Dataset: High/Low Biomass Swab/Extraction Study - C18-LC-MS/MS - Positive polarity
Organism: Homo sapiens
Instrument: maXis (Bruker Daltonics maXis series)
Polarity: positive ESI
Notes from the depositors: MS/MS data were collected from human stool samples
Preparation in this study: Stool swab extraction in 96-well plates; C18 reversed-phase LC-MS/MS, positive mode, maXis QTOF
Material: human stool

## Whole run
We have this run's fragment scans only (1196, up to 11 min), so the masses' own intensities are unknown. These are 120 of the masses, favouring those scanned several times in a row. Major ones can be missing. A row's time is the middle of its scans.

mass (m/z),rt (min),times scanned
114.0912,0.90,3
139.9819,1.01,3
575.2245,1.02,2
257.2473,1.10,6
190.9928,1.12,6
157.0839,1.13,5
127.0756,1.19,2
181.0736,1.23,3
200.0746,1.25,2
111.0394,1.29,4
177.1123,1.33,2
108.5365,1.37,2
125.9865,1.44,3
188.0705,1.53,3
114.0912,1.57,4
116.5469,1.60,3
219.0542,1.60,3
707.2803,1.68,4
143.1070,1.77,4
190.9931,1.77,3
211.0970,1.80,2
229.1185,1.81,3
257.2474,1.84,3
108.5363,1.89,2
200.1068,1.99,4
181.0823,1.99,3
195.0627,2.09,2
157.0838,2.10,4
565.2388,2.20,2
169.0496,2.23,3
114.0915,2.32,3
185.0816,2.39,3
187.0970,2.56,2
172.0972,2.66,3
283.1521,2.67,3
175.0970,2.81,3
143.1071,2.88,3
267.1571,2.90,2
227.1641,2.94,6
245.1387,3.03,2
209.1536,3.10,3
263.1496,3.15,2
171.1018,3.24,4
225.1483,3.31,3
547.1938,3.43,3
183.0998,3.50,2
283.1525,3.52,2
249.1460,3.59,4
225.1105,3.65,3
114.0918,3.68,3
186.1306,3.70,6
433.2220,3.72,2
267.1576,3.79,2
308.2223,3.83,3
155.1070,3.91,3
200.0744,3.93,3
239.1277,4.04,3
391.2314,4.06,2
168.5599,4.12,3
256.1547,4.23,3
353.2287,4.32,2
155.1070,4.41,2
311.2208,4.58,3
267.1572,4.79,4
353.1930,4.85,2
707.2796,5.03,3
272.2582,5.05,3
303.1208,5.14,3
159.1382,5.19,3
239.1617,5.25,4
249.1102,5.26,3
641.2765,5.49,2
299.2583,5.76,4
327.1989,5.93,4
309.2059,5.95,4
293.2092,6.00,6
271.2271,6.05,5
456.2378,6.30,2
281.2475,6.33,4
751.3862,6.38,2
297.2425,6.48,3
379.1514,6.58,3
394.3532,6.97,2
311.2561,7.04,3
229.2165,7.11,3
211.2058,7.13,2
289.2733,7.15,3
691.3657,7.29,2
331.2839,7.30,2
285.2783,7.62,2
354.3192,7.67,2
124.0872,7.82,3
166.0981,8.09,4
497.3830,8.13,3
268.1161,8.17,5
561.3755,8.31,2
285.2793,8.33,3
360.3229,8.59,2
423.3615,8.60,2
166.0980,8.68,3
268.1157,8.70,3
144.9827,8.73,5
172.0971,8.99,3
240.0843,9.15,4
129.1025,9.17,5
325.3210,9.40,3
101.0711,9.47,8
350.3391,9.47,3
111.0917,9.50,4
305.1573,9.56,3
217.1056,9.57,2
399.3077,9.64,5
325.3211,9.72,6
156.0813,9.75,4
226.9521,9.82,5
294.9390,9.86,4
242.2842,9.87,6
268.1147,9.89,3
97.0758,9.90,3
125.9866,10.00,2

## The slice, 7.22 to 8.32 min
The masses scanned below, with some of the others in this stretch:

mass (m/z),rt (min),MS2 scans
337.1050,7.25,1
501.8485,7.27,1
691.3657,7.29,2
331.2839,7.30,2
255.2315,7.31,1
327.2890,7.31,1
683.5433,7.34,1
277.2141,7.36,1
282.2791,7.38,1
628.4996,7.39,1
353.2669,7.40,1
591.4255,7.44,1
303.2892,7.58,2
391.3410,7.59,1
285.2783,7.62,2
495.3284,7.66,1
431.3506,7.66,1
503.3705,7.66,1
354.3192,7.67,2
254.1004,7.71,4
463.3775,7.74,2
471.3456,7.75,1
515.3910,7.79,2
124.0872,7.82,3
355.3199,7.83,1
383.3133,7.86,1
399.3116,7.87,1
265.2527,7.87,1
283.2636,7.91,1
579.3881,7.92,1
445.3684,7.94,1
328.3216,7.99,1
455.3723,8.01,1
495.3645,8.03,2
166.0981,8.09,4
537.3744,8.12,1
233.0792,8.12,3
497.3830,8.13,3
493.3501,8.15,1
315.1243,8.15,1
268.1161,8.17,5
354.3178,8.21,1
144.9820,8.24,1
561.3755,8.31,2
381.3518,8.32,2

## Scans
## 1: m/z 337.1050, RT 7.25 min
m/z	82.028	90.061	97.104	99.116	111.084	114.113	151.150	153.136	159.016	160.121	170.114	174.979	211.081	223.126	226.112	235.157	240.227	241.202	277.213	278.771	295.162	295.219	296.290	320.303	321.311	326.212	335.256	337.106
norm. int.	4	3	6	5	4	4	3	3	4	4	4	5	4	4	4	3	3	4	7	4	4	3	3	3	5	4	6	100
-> Tentative composition C18H18NaO5+. This ion alone may not settle the call.

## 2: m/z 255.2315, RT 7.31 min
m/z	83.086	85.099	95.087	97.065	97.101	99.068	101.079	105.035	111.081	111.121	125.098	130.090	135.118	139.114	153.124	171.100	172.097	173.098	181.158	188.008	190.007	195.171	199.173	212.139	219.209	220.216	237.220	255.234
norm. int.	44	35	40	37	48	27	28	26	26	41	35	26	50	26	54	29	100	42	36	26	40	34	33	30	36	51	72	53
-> Ion formula C16H31O2+; adduct and structure open. Much of the strong signal is not assigned to this ion.

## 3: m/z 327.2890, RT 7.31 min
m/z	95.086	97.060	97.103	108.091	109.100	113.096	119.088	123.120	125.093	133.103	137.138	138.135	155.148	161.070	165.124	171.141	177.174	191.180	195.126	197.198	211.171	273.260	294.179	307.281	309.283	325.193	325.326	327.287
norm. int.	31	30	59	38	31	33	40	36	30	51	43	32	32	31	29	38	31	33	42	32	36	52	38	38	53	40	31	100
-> Tentative composition C20H39O3+. A better scan would help confirm this. Much of the strong signal is not assigned to this ion.

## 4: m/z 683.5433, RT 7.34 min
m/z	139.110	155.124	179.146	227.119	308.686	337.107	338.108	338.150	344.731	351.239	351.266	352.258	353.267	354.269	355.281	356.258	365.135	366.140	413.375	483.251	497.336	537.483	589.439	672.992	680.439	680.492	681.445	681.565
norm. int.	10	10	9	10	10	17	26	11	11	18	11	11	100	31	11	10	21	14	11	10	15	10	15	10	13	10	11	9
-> Ion formula C38H76NaO8+; adduct and structure open. This ion alone may not settle the call.

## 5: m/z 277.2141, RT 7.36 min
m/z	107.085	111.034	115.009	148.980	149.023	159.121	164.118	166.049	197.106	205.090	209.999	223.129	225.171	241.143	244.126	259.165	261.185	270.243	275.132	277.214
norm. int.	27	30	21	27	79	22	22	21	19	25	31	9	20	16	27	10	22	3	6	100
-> Ion formula C16H30NaO2+; adduct and structure open. This ion alone may not settle the call. Much of the strong signal is not assigned to this ion.

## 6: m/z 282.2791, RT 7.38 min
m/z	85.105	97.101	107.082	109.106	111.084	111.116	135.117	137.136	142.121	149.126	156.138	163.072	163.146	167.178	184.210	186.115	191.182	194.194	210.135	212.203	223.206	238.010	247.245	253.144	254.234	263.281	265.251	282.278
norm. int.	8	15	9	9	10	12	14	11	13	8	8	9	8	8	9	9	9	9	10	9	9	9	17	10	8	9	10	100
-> Tentative composition C18H36NO+.

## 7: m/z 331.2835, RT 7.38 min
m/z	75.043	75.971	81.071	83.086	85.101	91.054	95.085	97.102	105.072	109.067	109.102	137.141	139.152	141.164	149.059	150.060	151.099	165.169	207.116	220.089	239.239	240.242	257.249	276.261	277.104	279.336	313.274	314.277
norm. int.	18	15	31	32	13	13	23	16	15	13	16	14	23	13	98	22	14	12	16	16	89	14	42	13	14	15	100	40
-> A weak lead: MG 16:0, C19H38O4, [M+H]+.

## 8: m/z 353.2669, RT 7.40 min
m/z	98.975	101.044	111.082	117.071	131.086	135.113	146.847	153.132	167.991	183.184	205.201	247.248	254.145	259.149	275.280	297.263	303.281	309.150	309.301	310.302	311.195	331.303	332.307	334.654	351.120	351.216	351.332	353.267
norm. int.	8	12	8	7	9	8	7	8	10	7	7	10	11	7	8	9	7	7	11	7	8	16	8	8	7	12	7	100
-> Ion formula C19H38NaO4+; adduct and structure open. This ion alone may not settle the call.

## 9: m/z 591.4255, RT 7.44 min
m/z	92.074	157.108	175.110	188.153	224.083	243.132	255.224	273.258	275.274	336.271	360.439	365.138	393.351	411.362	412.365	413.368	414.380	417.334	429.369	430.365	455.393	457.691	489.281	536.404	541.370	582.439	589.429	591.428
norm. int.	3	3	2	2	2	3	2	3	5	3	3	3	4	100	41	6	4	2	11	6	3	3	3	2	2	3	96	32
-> Likely formula C35H58O7 ([M+H]+, ion C35H59O7+).

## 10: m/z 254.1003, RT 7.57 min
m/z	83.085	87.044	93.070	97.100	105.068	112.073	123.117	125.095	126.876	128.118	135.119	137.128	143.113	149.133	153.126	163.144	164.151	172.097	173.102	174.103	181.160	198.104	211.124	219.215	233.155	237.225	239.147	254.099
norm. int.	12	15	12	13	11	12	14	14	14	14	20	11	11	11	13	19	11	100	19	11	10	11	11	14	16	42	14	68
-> Ion formula C10H17NNaO5+; adduct and structure open. A better scan would help confirm this.

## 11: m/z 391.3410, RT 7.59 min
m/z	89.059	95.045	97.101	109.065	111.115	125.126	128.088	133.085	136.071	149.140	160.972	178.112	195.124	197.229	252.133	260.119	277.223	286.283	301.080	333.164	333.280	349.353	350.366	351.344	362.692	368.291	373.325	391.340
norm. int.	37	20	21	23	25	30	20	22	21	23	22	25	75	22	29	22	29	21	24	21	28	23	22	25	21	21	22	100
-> Tentative composition C22H47O5+. A better scan would help confirm this. Much of the strong signal is not assigned to this ion.

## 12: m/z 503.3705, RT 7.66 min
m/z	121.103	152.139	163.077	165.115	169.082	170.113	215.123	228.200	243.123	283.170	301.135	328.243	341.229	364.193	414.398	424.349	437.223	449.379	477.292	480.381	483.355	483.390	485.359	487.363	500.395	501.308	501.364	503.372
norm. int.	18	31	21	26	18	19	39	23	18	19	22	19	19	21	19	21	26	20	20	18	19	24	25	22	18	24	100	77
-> Precursor loses H2O to 485.359. By mass alone: 121.103 C9H13+.

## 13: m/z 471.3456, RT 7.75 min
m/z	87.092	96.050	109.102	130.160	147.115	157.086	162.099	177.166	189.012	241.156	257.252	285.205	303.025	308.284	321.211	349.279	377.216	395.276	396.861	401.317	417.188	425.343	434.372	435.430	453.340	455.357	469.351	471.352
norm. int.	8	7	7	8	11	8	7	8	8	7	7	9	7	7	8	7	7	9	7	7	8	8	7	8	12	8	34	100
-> Ion formula C30H47O4+; adduct and structure open. A better scan would help confirm this.

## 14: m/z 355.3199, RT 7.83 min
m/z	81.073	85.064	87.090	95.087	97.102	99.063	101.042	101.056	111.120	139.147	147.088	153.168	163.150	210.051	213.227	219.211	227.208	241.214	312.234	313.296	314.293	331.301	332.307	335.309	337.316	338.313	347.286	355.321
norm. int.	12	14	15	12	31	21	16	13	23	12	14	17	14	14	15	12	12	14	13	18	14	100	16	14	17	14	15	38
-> Tentative composition C22H43O3+. A better scan would help confirm this. Much of the strong signal is not assigned to this ion.

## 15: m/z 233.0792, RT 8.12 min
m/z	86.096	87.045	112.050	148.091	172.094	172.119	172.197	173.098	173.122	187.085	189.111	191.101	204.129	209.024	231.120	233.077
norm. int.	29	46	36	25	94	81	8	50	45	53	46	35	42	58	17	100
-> By mass alone: 87.045 C4H7O2+, 86.096 C5H12N+. Commonly read as 86.096 (leucine or isoleucine immonium), though other structures fit.

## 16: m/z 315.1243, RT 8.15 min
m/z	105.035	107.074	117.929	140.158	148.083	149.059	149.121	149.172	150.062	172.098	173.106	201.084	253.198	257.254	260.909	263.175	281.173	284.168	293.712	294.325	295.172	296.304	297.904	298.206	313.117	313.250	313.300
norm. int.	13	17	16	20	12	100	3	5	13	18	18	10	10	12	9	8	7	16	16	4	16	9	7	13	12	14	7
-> [M+H]+ of C18H18O5; a weak lead is Diethylene glycol dibenzoate, O=C(OCCOCCOC(=O)c1ccccc1)c1ccccc1 or something close to it. Much of the strong signal is not assigned to this ion.

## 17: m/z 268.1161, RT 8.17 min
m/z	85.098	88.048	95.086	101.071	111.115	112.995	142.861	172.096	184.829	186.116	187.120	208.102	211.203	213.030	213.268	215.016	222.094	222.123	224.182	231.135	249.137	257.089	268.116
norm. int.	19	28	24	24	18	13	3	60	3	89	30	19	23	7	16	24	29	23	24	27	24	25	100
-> By mass alone: 101.071 C4H9N2O+, 95.086 C7H11+.

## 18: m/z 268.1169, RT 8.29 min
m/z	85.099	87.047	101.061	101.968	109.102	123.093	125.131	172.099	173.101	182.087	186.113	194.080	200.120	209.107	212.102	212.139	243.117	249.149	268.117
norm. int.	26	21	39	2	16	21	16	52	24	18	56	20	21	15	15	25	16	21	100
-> By mass alone: 123.093 C7H11N2+, 109.102 C8H13+.

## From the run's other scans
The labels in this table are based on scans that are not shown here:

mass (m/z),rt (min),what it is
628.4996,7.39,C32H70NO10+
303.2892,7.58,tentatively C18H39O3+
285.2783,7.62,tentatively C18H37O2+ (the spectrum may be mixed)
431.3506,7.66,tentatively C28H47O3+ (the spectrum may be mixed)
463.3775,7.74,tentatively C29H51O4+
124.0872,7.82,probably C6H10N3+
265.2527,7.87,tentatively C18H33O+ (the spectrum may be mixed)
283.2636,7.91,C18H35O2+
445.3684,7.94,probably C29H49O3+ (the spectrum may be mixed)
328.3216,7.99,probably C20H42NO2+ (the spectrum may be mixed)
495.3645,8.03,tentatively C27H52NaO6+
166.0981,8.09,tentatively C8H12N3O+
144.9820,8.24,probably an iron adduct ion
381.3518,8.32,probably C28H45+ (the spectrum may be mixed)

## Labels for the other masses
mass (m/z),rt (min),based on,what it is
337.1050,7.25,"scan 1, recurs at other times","tentatively C18H18NaO5+ (perhaps background, or a peak's tail)"
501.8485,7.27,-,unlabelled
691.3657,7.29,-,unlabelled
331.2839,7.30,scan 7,"tentatively MG 16:0, C19H38O4 [M+H]+"
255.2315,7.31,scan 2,probably C16H31O2+ (the spectrum may be mixed)
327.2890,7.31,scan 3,tentatively C20H39O3+ (the spectrum may be mixed)
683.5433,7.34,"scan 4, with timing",probably [2M+Na]+ of the molecule that gives 331.2839 (tentatively MG 16:0)
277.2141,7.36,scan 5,probably C16H30NaO2+ (the spectrum may be mixed)
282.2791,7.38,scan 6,tentatively C18H36NO+
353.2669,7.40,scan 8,probably C19H38NaO4+
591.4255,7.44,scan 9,probably C35H58O7 [M+H]+
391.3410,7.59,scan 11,tentatively C22H47O5+ (the spectrum may be mixed)
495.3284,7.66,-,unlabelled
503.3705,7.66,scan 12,unlabelled
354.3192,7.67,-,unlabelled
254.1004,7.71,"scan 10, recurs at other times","probably C10H17NNaO5+ (perhaps background, or a peak's tail)"
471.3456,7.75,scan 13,probably C30H47O4+
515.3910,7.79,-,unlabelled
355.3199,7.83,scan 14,tentatively C22H43O3+ (the spectrum may be mixed)
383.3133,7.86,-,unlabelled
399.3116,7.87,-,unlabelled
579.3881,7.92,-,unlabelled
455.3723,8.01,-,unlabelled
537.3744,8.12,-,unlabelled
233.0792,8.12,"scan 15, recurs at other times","unlabelled (perhaps background, or a peak's tail)"
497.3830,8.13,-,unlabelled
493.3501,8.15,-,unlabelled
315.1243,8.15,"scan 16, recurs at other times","tentatively Diethylene glycol dibenzoate or an isomer, C18H18O5 [M+H]+ (the spectrum may be mixed), usually a lab contaminant (perhaps background, or a peak's tail)"
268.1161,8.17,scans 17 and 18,unlabelled
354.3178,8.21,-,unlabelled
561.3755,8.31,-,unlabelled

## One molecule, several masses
- At 7.30 min, 2 masses probably come from one molecule, tentatively MG 16:0 (C19H38O4): 331.2839 [M+H]+ and 683.5433 [2M+Na]+.